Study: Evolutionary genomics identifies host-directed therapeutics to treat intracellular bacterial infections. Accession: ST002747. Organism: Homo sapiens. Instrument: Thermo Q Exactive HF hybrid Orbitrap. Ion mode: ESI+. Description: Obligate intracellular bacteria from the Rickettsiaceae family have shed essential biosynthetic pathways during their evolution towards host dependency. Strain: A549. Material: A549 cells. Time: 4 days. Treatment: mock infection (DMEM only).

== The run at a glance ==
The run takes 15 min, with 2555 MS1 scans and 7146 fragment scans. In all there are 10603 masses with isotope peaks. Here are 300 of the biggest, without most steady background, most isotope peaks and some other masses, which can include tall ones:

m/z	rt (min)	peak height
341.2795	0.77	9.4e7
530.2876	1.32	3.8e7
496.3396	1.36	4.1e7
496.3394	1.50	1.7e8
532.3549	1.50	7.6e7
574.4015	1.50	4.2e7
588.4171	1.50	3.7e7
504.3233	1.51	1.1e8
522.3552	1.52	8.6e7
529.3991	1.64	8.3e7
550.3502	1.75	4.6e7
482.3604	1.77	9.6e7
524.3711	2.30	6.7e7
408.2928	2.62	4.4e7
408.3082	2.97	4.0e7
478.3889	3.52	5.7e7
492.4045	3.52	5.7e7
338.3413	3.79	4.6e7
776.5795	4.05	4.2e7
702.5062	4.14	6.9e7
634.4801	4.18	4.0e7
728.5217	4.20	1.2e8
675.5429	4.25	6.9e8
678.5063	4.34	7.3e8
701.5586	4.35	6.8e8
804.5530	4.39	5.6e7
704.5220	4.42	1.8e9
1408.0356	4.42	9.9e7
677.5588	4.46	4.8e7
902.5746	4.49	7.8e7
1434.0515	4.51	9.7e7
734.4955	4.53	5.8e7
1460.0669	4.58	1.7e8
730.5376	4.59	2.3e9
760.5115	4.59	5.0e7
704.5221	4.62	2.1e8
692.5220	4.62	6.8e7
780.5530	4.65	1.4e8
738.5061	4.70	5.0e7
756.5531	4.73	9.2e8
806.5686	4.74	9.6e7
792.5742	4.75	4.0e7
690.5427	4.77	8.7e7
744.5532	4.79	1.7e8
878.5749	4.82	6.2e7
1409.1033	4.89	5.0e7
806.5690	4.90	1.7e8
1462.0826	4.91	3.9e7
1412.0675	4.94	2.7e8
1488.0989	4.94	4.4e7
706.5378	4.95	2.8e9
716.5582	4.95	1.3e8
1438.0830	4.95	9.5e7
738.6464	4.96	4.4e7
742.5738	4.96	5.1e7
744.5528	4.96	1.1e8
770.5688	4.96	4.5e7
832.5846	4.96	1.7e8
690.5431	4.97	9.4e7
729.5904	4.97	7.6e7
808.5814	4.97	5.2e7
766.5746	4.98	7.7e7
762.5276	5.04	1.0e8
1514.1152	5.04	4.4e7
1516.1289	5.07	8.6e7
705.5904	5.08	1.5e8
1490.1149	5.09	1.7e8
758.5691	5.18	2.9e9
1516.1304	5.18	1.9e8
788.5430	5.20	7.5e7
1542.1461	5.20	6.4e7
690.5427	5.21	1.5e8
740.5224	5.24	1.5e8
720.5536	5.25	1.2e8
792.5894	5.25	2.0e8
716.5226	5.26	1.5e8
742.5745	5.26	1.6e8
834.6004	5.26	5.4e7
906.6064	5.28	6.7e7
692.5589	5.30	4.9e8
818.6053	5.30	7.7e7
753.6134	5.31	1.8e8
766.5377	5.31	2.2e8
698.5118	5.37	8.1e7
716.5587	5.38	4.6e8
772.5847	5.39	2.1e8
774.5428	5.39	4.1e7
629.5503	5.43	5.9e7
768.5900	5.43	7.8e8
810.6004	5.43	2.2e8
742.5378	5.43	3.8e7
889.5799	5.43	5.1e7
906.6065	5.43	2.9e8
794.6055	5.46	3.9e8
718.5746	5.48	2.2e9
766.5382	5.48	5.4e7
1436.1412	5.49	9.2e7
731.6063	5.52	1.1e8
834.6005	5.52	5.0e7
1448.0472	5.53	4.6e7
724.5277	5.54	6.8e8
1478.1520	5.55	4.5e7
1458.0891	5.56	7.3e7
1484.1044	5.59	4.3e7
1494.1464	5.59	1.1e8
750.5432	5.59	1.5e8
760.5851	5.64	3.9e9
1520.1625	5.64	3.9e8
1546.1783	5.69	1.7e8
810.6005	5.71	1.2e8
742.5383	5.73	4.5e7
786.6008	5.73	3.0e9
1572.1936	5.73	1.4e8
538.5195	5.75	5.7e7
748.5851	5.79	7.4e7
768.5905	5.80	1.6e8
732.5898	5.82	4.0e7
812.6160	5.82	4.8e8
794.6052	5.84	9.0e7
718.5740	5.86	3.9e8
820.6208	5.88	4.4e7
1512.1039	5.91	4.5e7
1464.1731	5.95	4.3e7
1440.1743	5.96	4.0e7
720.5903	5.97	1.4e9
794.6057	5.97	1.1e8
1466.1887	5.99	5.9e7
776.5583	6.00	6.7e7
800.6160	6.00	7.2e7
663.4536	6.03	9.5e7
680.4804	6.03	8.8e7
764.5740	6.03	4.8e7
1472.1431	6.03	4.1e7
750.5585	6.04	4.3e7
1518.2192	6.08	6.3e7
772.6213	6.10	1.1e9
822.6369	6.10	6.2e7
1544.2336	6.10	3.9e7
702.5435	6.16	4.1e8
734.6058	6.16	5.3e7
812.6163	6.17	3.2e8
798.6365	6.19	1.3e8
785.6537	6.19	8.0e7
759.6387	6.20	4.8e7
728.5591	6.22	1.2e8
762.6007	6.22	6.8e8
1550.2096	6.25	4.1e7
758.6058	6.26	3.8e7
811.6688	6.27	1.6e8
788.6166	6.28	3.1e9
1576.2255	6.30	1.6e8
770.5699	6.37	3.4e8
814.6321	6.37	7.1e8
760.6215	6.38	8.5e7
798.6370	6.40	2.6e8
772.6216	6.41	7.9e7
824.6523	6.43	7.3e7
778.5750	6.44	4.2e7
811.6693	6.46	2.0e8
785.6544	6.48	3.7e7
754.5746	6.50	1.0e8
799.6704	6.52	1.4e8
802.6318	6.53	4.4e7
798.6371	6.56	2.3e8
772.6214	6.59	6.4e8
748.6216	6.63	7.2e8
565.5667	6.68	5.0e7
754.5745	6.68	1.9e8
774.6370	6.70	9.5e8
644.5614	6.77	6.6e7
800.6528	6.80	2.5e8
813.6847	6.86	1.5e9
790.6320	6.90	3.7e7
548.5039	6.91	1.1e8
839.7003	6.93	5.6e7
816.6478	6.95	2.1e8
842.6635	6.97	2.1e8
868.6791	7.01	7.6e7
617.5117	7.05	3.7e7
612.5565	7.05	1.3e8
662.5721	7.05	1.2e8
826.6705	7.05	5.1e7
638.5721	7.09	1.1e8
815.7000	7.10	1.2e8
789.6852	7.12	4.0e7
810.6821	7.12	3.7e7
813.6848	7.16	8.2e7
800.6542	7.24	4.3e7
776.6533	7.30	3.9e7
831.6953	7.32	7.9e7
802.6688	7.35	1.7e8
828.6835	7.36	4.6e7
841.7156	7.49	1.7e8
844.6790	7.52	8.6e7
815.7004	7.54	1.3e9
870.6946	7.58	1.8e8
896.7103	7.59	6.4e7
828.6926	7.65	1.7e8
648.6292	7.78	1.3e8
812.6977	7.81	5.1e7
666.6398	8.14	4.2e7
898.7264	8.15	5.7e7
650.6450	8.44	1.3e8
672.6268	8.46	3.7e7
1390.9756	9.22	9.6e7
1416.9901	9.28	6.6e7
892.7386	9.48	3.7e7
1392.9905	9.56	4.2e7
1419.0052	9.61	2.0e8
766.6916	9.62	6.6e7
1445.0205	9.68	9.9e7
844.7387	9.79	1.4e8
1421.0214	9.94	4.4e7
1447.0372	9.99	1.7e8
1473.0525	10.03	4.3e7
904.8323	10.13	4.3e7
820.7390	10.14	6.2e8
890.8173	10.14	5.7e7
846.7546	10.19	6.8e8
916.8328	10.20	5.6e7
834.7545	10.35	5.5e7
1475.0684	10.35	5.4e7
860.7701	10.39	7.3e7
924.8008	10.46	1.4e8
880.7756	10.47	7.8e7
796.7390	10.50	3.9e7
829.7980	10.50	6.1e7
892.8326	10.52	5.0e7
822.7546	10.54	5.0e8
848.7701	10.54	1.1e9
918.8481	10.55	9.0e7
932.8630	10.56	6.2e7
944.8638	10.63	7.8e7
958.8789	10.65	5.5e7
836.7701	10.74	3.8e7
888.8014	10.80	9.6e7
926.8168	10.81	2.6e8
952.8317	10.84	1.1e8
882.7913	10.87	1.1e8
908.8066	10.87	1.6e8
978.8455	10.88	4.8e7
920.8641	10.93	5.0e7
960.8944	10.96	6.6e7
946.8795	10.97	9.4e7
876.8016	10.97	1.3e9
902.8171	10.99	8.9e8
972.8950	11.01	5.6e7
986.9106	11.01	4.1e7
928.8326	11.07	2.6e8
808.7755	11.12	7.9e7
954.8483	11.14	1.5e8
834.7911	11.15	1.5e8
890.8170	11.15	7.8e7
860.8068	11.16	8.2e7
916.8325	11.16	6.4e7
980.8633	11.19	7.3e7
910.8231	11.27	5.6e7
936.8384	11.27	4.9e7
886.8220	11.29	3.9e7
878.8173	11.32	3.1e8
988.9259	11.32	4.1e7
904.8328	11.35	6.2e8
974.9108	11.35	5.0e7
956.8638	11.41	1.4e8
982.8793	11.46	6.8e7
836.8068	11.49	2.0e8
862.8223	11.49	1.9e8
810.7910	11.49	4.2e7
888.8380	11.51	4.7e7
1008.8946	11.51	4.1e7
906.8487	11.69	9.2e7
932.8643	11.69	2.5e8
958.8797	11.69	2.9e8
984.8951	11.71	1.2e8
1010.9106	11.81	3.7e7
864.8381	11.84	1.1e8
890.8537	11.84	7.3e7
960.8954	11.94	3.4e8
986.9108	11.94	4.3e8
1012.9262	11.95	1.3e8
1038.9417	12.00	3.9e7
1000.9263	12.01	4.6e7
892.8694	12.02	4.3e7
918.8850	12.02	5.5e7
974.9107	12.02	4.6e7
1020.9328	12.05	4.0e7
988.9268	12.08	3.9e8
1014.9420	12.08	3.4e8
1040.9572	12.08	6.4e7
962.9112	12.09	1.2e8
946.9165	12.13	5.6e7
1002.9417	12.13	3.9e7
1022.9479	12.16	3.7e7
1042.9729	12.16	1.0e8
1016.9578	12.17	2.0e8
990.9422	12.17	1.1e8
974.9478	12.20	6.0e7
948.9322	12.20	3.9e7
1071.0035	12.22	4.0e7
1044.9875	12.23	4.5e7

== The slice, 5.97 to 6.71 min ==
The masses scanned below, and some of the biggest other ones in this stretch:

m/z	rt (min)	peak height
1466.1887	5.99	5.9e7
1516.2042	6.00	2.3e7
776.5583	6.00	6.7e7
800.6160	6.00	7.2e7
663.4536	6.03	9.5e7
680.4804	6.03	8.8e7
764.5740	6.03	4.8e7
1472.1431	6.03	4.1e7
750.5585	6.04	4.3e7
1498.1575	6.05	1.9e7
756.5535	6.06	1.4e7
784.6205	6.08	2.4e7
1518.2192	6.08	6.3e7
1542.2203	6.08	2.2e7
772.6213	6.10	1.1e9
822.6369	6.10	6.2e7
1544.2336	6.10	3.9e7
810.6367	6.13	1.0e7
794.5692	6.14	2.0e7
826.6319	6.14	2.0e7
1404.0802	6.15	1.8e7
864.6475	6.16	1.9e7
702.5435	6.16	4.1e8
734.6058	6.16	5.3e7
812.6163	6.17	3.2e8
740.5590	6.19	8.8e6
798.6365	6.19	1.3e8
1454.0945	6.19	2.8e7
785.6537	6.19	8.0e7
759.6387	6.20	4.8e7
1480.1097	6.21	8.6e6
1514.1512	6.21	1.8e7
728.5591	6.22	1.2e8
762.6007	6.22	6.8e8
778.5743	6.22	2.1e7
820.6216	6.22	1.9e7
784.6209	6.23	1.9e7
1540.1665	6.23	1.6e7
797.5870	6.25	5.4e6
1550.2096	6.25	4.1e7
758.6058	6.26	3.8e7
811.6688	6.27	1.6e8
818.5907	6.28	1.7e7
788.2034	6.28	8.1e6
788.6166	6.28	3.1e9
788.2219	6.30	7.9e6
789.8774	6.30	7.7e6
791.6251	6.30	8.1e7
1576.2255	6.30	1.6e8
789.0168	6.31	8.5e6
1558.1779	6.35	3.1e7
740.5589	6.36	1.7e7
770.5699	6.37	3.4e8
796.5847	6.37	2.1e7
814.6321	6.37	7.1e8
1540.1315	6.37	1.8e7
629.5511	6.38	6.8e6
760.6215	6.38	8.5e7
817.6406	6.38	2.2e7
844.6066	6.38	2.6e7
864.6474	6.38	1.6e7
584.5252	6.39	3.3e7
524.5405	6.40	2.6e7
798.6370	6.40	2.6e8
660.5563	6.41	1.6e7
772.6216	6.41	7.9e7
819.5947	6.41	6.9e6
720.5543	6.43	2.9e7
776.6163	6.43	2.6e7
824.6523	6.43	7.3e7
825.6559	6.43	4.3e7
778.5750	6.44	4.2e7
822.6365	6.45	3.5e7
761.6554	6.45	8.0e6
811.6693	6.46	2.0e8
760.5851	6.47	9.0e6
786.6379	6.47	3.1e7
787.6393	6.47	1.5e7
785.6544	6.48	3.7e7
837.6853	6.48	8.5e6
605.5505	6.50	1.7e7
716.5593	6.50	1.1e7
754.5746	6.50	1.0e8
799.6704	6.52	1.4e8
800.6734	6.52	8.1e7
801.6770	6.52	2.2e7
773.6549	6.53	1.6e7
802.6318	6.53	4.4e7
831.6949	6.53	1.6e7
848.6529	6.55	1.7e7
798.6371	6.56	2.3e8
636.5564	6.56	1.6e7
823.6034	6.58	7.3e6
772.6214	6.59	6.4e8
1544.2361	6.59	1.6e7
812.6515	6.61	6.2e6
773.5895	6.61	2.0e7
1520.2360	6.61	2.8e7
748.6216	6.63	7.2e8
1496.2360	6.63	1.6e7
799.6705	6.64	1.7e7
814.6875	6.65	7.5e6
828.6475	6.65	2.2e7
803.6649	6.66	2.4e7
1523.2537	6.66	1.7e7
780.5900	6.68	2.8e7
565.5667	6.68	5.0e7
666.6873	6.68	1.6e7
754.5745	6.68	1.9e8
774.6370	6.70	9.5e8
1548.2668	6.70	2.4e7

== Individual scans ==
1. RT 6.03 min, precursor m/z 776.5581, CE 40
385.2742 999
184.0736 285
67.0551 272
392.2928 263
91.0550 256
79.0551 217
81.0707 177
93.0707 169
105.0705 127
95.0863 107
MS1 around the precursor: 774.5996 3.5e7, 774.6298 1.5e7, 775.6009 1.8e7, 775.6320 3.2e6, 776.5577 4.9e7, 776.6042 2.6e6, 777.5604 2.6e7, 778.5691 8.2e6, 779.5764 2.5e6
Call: Composition C45H79NO7P+; not identified further. Estimated probability 1.00.
Peak formulas, by exact mass: 385.2742 = C18H42O6P+ | 184.0736 = C5H15NO4P+ | 105.0705 = C8H9+ | 95.0863 = C7H11+ | 93.0707 = C7H9+ | 91.0550 = C7H7+ | 81.0707 = C6H9+ | 79.0551 = C6H7+ | 67.0551 = C5H7+

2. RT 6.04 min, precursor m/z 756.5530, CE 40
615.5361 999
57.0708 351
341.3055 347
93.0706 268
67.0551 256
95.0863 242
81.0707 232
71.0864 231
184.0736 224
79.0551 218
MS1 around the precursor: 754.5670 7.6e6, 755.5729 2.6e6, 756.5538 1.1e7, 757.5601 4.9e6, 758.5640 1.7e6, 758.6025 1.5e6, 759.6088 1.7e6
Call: Composition C42H79NO8P+; not identified further. Estimated probability 1.00. Likely class: Glycerophospholipids.
Peak formulas, by exact mass: 615.5361 = C40H71O4+ | 184.0736 = C5H15NO4P+ | 95.0863 = C7H11+ | 93.0706 = C7H9+ | 81.0707 = C6H9+ | 79.0551 = C6H7+ | 71.0864 = C5H11+ | 67.0551 = C5H7+ | 57.0708 = C4H9+

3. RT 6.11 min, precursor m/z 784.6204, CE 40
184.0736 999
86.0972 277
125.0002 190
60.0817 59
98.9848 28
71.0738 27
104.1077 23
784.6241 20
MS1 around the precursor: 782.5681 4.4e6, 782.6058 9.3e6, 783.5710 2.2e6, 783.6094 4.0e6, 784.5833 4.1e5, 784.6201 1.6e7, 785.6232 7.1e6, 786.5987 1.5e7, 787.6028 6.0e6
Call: Composition C45H87NO7P+; not identified further. Estimated probability 0.94. Likely class: Glycerophospholipids.
Peak formulas, by exact mass: 784.6241 = precursor | 184.0736 = C5H15NO4P+ | 125.0002 = C2H6O4P+ | 86.0972 = C5H12N+ | 60.0817 = C3H10N+

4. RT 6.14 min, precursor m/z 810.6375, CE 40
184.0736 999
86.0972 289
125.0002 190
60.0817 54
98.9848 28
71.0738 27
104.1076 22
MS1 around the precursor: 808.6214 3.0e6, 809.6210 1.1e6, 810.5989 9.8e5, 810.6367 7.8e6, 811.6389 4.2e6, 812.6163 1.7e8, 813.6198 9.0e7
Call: Composition C47H89NO7P+; not identified further. Estimated probability 0.98. Likely class: Glycerophospholipids.
Peak formulas, by exact mass: 184.0736 = C5H15NO4P+ | 125.0002 = C2H6O4P+ | 86.0972 = C5H12N+ | 60.0817 = C3H10N+

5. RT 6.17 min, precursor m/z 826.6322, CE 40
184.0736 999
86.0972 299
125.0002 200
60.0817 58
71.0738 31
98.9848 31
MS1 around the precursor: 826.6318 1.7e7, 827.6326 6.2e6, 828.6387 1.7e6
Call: Tentative composition C47H89NO8P+. Estimated probability 0.87.
Peak formulas, by exact mass: 184.0736 = C5H15NO4P+ | 125.0002 = C2H6O4P+ | 86.0972 = C5H12N+ | 60.0817 = C3H10N+

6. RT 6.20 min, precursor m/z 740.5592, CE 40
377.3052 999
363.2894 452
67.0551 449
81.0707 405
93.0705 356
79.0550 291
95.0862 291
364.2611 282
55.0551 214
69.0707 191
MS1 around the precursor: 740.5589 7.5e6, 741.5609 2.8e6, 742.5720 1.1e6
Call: Composition C42H79NO7P+; not identified further. Estimated probability 0.99.
Peak formulas, by exact mass: 95.0862 = C7H11+ | 93.0705 = C7H9+ | 81.0707 = C6H9+ | 79.0550 = C6H7+ | 69.0707 = C5H9+ | 67.0551 = C5H7+ | 55.0551 = C4H7+

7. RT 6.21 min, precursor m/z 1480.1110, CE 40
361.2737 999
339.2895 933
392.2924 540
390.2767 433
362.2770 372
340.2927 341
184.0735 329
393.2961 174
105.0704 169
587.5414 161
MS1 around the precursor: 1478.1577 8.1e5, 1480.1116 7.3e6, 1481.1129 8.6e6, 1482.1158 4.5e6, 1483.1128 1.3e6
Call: Tentative composition C84H157N2O14P2+. This ion alone may not settle the call.

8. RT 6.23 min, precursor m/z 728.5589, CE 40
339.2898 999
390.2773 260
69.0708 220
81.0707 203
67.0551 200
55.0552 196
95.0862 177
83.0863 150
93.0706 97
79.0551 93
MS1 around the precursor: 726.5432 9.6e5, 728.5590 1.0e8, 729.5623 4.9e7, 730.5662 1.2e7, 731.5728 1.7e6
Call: Composition C41H79NO7P+; not identified further.

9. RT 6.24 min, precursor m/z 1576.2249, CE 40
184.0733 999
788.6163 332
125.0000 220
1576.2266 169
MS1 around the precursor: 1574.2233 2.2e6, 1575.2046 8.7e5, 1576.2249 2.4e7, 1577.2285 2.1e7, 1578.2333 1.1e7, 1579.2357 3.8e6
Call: Likely the lipid PC 36:1 (C44H86NO8P, [2M+H]+). This ion alone may not settle the call. Estimated probability 0.90.
Peak formulas, by exact mass: 1576.2266 = precursor | 125.0000 = C2H6O4P+

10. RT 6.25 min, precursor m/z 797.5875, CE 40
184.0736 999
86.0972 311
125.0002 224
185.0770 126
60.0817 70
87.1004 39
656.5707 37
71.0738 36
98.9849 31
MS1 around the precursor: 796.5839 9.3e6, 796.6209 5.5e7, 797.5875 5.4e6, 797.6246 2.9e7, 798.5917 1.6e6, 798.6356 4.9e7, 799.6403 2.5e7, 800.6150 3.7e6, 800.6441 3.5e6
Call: Tentative composition C45H83NO8P+. The spectrum may be mixed.

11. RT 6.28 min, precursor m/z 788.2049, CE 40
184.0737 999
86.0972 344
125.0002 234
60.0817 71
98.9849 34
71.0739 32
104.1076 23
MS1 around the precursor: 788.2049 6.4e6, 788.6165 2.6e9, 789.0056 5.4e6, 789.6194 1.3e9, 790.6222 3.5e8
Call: Small ions: 86.0972 C5H12N+, 60.0817 C3H10N+. No confident formula. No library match. The spectrum may be mixed.

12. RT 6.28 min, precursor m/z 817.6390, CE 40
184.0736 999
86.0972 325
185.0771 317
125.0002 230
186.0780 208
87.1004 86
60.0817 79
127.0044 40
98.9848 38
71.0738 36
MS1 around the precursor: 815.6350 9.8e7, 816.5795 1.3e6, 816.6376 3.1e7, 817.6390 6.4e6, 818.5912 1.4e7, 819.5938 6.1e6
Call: Small ions: 86.0972 C5H12N+, 60.0817 C3H10N+. No confident formula. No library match.

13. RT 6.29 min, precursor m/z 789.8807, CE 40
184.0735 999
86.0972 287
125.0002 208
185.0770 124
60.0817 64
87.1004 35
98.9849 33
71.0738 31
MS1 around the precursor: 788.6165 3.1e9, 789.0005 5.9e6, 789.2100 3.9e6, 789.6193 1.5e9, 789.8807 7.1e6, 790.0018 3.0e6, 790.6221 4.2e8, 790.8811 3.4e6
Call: Small ions: 86.0972 C5H12N+, 60.0817 C3H10N+. No confident formula. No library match. The spectrum may be mixed.

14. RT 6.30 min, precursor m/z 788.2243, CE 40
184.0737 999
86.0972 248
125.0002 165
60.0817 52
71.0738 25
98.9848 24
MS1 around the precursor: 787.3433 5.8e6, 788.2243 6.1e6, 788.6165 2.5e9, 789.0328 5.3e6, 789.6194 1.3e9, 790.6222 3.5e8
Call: Small ions: 86.0972 C5H12N+, 60.0817 C3H10N+. No confident formula. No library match. The spectrum may be mixed.

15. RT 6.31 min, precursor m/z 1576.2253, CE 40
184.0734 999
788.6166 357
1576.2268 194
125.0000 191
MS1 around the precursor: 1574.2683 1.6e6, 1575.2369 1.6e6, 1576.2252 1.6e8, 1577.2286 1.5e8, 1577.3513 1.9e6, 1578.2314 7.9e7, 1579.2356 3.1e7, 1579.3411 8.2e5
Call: Likely the lipid PC 36:1 (C44H86NO8P, [2M+H]+). This ion alone may not settle the call. Estimated probability 0.90.
Peak formulas, by exact mass: 1576.2268 = precursor | 125.0000 = C2H6O4P+

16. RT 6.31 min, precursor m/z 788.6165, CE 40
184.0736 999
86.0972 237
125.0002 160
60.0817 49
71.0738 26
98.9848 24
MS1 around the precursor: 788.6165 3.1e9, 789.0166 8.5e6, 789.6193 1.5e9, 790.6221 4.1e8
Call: Comes out with scan 9, and together they fit one molecule, C44H86NO8P, as [2M+H]+ there and [M+H]+ here. Level 3: PC 36:1 | C44H86NO8P | [M+H]+.
Peak formulas, by exact mass: 184.0736 = C5H15NO4P+ | 125.0002 = C2H6O4P+ | 86.0972 = C5H12N+ | 60.0817 = C3H10N+

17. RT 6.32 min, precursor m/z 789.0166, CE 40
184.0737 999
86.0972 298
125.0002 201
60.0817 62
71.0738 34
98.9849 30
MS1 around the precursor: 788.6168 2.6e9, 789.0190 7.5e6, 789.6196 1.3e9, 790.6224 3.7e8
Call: Small ions: 86.0972 C5H12N+, 60.0817 C3H10N+. No confident formula. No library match. The spectrum may be mixed.

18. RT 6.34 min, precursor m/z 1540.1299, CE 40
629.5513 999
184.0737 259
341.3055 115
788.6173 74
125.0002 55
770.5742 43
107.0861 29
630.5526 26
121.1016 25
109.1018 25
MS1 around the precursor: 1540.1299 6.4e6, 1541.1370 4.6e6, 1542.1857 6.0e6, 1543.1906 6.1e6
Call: Composition C86H161N2O16P2+; not identified further. This ion alone may not settle the call. Much of the strong signal is not assigned to this ion.

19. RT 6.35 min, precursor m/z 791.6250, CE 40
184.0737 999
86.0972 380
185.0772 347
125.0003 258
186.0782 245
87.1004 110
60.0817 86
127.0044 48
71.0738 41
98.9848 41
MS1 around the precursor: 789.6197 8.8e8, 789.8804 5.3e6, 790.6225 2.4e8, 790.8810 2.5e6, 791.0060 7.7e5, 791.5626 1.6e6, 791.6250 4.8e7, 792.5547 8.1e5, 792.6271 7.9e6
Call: Small ions: 86.0972 C5H12N+, 60.0817 C3H10N+. No confident formula. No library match.

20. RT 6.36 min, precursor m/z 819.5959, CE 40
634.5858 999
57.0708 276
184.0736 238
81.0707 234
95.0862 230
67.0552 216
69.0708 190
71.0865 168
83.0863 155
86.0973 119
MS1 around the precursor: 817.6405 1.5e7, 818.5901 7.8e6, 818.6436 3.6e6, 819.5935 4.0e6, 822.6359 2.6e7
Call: Lipid PS 38:1 (C44H84NO10P, [M+H]+); chains and positions are not fixed. The selected precursor is its M+1 isotope peak. Estimated probability 0.92.

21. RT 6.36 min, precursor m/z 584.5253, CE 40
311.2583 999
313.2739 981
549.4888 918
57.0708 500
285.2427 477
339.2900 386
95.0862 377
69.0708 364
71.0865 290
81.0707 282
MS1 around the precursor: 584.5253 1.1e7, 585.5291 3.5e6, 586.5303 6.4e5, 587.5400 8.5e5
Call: Level 3: DG 32:1 | C35H66O5 | [M+NH4]+.
Peak formulas, by exact mass: 95.0862 = C7H11+ | 81.0707 = C6H9+ | 71.0865 = C5H11+ | 69.0708 = C5H9+ | 57.0708 = C4H9+

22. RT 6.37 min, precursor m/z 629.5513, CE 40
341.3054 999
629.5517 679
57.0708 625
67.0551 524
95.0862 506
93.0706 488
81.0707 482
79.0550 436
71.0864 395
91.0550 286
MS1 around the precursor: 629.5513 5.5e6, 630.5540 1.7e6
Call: Tentative composition C41H73O4+. Estimated probability 0.74.
Peak formulas, by exact mass: 629.5517 = precursor | 95.0862 = C7H11+ | 93.0706 = C7H9+ | 91.0550 = C7H7+ | 81.0707 = C6H9+ | 79.0550 = C6H7+ | 71.0864 = C5H11+ | 67.0551 = C5H7+ | 57.0708 = C4H9+

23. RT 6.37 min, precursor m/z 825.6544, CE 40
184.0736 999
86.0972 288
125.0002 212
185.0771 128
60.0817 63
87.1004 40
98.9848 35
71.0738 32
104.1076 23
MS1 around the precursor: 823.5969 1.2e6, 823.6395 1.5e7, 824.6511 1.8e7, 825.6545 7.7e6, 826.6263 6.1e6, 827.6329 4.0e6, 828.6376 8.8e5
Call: Likely the lipid PC O-40:4 (C48H90NO7P, [M+H]+). The selected precursor is its M+1 isotope peak. Estimated probability 0.80.

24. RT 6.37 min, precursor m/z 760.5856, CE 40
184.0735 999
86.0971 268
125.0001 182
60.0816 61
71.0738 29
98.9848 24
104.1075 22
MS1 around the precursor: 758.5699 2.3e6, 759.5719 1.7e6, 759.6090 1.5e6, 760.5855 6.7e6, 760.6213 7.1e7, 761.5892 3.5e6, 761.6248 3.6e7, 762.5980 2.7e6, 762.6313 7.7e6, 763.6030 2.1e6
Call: Composition C42H83NO8P+; not identified further. Estimated probability 0.99.
Peak formulas, by exact mass: 184.0735 = C5H15NO4P+ | 125.0001 = C2H6O4P+ | 86.0971 = C5H12N+ | 60.0816 = C3H10N+

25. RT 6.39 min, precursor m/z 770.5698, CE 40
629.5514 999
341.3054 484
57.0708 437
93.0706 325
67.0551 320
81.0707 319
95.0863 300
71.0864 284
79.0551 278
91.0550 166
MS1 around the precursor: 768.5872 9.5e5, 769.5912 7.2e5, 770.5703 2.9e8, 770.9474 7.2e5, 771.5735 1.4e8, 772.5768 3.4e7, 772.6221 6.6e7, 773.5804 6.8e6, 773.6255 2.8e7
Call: Composition C43H81NO8P+; not identified further. Estimated probability 1.00. Likely class: Glycerophospholipids.
Peak formulas, by exact mass: 95.0863 = C7H11+ | 93.0706 = C7H9+ | 91.0550 = C7H7+ | 81.0707 = C6H9+ | 79.0551 = C6H7+ | 71.0864 = C5H11+ | 67.0551 = C5H7+ | 57.0708 = C4H9+

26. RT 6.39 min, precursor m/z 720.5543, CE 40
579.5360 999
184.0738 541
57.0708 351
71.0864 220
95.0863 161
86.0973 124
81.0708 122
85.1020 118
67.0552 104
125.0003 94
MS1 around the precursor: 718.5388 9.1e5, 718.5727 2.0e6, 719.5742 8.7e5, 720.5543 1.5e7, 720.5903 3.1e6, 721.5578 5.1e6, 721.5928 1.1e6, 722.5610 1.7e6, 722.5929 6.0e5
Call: Composition C39H79NO8P+; not identified further. Estimated probability 1.00. Likely class: Glycerophospholipids.
Peak formulas, by exact mass: 579.5360 = C37H71O4+ | 184.0738 = C5H15NO4P+ | 125.0003 = C2H6O4P+ | 95.0863 = C7H11+ | 86.0973 = C5H12N+ | 85.1020 = C6H13+ | 81.0708 = C6H9+ | 71.0864 = C5H11+ | 67.0552 = C5H7+ | 57.0708 = C4H9+

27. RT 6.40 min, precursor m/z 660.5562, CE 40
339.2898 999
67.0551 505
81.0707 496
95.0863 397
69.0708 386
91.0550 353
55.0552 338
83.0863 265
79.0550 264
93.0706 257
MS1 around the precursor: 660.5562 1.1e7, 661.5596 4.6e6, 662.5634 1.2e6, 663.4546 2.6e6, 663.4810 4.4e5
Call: Composition C41H74NO5+; not identified further. Estimated probability 1.00.
Peak formulas, by exact mass: 95.0863 = C7H11+ | 93.0706 = C7H9+ | 91.0550 = C7H7+ | 83.0863 = C6H11+ | 81.0707 = C6H9+ | 79.0550 = C6H7+ | 69.0708 = C5H9+ | 67.0551 = C5H7+ | 55.0552 = C4H7+

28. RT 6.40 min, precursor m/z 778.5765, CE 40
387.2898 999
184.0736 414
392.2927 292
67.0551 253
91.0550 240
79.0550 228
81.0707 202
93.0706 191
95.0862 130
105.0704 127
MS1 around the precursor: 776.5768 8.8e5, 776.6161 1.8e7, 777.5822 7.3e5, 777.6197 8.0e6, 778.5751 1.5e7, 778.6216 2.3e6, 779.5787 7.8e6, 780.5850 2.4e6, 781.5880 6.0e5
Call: Composition C45H81NO7P+; not identified further. Estimated probability 1.00.
Peak formulas, by exact mass: 184.0736 = C5H15NO4P+ | 105.0704 = C8H9+ | 95.0862 = C7H11+ | 93.0706 = C7H9+ | 91.0550 = C7H7+ | 81.0707 = C6H9+ | 79.0550 = C6H7+ | 67.0551 = C5H7+

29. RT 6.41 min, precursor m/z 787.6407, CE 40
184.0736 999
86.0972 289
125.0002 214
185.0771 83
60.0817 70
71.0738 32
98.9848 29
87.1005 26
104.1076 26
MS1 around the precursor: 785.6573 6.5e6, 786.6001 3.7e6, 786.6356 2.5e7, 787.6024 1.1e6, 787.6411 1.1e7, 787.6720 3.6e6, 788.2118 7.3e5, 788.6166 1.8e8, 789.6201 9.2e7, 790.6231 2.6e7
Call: Tentative composition C45H89NO7P+.

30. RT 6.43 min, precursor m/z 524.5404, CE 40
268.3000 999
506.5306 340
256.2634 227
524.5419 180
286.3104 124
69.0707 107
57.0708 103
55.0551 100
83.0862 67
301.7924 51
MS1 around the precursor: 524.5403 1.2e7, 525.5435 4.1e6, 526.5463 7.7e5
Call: Composition C34H70NO2+; not identified further.

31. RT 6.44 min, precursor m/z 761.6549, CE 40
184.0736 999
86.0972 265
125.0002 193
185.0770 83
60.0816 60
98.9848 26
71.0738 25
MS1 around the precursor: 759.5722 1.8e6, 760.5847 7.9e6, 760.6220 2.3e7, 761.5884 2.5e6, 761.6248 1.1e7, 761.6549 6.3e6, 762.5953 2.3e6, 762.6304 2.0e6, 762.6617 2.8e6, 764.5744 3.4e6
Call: C43H90N2O6P+; most likely C43H89N2O6P as [M+H]+. No structure assigned. Estimated probability 0.87. The spectrum may be mixed.
Peak formulas, by exact mass: 184.0736 = C5H15NO4P+ | 125.0002 = C2H6O4P+ | 86.0972 = C5H12N+ | 60.0816 = C3H10N+

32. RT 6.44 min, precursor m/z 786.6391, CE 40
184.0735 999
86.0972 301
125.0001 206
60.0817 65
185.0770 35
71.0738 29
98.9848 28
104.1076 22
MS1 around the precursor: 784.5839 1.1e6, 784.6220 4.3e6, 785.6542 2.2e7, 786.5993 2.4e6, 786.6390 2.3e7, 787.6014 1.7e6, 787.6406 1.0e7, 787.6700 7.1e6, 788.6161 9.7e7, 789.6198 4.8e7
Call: Tentative composition C45H89NO7P+. Estimated probability 0.81.
Peak formulas, by exact mass: 184.0735 = C5H15NO4P+ | 125.0001 = C2H6O4P+ | 86.0972 = C5H12N+ | 60.0817 = C3H10N+

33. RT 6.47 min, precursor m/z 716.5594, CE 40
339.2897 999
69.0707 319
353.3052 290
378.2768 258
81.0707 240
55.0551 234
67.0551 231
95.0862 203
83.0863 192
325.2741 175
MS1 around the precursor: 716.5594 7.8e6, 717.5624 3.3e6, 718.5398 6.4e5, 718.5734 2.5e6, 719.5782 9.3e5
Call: Composition C40H79NO7P+; not identified further. Estimated probability 0.98. Likely class: Glycerophospholipids.
Peak formulas, by exact mass: 95.0862 = C7H11+ | 83.0863 = C6H11+ | 81.0707 = C6H9+ | 69.0707 = C5H9+ | 67.0551 = C5H7+ | 55.0551 = C4H7+

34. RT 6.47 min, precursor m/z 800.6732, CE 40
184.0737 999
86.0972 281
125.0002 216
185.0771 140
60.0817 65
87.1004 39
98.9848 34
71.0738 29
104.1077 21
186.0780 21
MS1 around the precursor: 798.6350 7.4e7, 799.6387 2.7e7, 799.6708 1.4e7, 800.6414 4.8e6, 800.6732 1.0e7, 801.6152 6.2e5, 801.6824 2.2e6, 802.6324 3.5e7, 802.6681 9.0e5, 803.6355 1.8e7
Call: Lipid SM 41:2;O2 (C46H91N2O6P, [M+H]+); chains and positions are not fixed. The selected precursor is its M+1 isotope peak. Estimated probability 0.93.

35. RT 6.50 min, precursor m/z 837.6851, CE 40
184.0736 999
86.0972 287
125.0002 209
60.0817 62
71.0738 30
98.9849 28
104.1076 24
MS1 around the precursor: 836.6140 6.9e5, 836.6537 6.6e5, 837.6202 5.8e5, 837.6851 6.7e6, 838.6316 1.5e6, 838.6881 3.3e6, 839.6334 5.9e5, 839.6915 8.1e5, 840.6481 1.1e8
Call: Small ions: 86.0972 C5H12N+, 60.0817 C3H10N+. No confident formula. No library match.

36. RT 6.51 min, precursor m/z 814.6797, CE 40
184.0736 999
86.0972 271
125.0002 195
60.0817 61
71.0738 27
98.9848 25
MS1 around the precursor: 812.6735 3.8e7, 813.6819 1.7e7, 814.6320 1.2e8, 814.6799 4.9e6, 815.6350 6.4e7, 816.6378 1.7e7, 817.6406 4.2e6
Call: Small ions: 86.0972 C5H12N+, 60.0817 C3H10N+. No confident formula. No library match. The spectrum may be mixed.

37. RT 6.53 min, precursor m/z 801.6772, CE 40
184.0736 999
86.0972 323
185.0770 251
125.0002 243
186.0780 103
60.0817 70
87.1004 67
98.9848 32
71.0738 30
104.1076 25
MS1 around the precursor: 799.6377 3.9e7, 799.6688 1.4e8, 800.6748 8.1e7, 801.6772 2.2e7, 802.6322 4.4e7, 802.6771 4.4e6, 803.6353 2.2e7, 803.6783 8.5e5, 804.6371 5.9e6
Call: Small ions: 86.0972 C5H12N+, 60.0817 C3H10N+. No confident formula. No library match.

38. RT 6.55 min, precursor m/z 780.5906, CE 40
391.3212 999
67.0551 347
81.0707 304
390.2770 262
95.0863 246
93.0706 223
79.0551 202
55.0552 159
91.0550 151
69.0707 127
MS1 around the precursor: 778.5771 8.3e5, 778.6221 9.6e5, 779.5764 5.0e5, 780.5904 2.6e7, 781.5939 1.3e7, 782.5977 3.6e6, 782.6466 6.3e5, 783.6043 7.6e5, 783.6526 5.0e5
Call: Composition C45H83NO7P+; not identified further. Estimated probability 1.00. Likely class: Glycerophospholipids.
Peak formulas, by exact mass: 95.0863 = C7H11+ | 93.0706 = C7H9+ | 91.0550 = C7H7+ | 81.0707 = C6H9+ | 79.0551 = C6H7+ | 69.0707 = C5H9+ | 67.0551 = C5H7+ | 55.0552 = C4H7+

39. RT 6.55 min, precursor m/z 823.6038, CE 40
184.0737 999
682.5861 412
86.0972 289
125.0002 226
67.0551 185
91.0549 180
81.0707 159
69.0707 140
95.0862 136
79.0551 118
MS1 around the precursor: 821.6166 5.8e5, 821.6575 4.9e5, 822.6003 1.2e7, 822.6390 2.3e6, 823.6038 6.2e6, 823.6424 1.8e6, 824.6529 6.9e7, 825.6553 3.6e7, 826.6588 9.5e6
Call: Tentative composition C47H85NO8P+. The selected precursor is its M+1 isotope peak. Estimated probability 0.83.

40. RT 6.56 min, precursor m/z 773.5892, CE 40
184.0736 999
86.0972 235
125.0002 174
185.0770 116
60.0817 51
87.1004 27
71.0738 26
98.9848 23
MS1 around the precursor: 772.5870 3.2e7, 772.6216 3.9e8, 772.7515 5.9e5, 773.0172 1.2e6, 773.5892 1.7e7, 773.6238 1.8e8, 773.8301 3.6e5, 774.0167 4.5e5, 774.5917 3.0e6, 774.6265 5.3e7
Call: Tentative composition C43H83NO8P+. The spectrum may be mixed.

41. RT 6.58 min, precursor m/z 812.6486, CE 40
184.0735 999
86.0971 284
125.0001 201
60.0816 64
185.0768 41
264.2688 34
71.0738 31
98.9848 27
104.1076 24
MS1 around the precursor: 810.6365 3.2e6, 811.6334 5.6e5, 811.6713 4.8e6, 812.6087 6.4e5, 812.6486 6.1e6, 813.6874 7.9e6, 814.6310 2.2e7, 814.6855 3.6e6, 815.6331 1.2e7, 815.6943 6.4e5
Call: Tentative composition C47H91NO7P+.
Peak formulas, by exact mass: 184.0735 = C5H15NO4P+ | 125.0001 = C2H6O4P+ | 86.0971 = C5H12N+ | 60.0816 = C3H10N+

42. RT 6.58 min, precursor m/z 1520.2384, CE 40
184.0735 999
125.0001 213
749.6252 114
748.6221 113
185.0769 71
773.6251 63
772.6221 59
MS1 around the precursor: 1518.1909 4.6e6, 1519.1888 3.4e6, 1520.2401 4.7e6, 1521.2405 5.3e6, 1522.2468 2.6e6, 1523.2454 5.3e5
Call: Tentatively the lipid PC O-35:1 (C43H86NO7P, [2M+H]+). This ion alone may not settle the call. Estimated probability 0.64.
Peak formulas, by exact mass: 184.0735 = C5H15NO4P+ | 125.0001 = C2H6O4P+

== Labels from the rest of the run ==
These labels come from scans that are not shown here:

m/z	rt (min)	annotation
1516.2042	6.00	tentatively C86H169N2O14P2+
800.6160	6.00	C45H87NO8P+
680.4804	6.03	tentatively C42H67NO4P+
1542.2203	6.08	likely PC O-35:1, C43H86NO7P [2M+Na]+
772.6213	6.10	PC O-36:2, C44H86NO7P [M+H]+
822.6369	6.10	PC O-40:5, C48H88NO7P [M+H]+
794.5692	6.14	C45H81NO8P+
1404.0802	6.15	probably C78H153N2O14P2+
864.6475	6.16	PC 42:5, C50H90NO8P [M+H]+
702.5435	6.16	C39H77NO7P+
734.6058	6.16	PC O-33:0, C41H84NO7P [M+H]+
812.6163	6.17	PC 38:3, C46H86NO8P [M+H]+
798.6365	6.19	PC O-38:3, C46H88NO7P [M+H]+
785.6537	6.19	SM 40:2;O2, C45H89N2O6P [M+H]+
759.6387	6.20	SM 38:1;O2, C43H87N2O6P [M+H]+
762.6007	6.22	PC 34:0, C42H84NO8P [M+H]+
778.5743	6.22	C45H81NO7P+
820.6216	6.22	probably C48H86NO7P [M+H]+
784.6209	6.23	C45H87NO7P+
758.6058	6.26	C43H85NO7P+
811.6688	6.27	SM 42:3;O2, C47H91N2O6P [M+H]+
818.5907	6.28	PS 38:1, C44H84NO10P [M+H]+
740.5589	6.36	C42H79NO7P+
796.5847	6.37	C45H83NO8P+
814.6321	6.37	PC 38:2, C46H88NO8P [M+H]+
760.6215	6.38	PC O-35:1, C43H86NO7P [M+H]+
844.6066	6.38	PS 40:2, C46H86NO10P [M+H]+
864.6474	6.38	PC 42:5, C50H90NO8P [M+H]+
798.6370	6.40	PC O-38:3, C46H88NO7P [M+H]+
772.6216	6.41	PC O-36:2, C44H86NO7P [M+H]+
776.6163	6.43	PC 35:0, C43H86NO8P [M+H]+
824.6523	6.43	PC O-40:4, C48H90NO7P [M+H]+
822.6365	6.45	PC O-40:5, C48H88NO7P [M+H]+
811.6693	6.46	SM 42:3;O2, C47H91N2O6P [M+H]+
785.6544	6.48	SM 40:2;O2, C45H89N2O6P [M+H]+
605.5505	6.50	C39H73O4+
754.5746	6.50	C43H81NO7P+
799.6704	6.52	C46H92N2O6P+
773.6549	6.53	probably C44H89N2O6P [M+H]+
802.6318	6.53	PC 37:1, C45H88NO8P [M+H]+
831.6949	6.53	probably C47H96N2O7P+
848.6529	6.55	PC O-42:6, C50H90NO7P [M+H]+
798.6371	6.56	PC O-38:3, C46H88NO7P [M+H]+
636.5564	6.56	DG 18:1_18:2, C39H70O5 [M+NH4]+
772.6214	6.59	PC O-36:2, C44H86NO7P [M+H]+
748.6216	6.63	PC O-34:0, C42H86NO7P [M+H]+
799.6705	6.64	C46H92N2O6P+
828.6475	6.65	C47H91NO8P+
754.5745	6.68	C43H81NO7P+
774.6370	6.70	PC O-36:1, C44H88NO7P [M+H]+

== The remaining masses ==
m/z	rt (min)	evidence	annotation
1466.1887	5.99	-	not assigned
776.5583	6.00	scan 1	C45H79NO7P+
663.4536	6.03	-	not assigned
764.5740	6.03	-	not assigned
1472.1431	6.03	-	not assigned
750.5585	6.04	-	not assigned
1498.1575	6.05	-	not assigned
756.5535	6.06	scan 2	C42H79NO8P+
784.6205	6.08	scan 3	C45H87NO7P+
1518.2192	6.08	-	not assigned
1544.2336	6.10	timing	probably [2M+H]+ of the molecule that gives 772.6213 (PC O-36:2)
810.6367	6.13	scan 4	C47H89NO7P+
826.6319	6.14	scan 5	tentatively C47H89NO8P+
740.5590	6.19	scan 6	C42H79NO7P+
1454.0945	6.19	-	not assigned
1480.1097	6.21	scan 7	tentatively C84H157N2O14P2+
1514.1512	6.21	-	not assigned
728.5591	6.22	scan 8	probably C41H79NO7P+
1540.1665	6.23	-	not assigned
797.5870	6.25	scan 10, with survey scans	probably an isotope peak of 796.5841
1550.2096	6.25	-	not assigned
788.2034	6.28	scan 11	not assigned
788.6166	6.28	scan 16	PC 36:1, C44H86NO8P [M+H]+
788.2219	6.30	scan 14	not assigned
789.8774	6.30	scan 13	not assigned
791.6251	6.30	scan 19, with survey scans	probably an isotope peak of 788.6166
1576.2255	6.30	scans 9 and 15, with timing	probably [2M+H]+ of the molecule that gives 788.6166 (PC 36:1)
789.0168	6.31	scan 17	not assigned
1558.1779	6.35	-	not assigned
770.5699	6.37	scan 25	C43H81NO8P+
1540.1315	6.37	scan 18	probably C86H161N2O16P2+ (the spectrum may be mixed)
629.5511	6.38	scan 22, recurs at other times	tentatively C41H73O4+ (perhaps background, or a peak's tail)
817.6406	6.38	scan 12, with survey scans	probably an isotope peak of 814.6321
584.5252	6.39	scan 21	DG 32:1, C35H66O5 [M+NH4]+
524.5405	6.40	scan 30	probably C34H70NO2+
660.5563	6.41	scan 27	C41H74NO5+
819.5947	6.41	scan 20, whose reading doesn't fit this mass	not assigned
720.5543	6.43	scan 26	C39H79NO8P+
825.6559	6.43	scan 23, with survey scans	probably an isotope peak of 824.6523
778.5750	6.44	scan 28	C45H81NO7P+
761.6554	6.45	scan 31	probably C43H89N2O6P [M+H]+ (the spectrum may be mixed)
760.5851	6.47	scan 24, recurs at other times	C42H83NO8P+ (perhaps background, or a peak's tail)
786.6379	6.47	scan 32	tentatively C45H89NO7P+
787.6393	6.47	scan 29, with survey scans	probably an isotope peak of 786.6379
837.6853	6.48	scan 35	not assigned
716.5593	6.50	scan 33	C40H79NO7P+
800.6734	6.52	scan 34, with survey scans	probably an isotope peak of 799.6704
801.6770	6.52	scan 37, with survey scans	probably an isotope peak of 799.6704
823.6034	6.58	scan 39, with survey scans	probably an isotope peak of 822.5999
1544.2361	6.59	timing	probably [2M+H]+ of the molecule that gives 772.6214 (PC O-36:2)
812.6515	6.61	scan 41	tentatively C47H91NO7P+
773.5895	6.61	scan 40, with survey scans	probably an isotope peak of 772.5869
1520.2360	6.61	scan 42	tentatively PC O-35:1, C43H86NO7P [2M+H]+
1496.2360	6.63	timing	probably [2M+H]+ of the molecule that gives 748.6216 (PC O-34:0)
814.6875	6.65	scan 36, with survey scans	probably an isotope peak of 813.6866
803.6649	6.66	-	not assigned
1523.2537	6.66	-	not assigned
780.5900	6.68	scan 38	C45H83NO7P+
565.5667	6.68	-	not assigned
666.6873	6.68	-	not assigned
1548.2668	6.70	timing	probably [2M+H]+ of the molecule that gives 774.6370 (PC O-36:1)

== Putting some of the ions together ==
- At 6.10 min, 2 masses probably come from one molecule, PC O-36:2 (C44H86NO7P): 772.6213 [M+H]+ and 1544.2336 [2M+H]+.
- At 6.28 min, 2 masses probably come from one molecule, PC 36:1 (C44H86NO8P): 788.6166 [M+H]+ and 1576.2255 [2M+H]+.
- At 6.59 min, 2 masses probably come from one molecule, PC O-36:2 (C44H86NO7P): 772.6214 [M+H]+ and 1544.2361 [2M+H]+.
- At 6.63 min, 2 masses probably come from one molecule, PC O-34:0 (C42H86NO7P): 748.6216 [M+H]+ and 1496.2360 [2M+H]+.
- At 6.70 min, 2 masses probably come from one molecule, PC O-36:1 (C44H88NO7P): 774.6370 [M+H]+ and 1548.2668 [2M+H]+.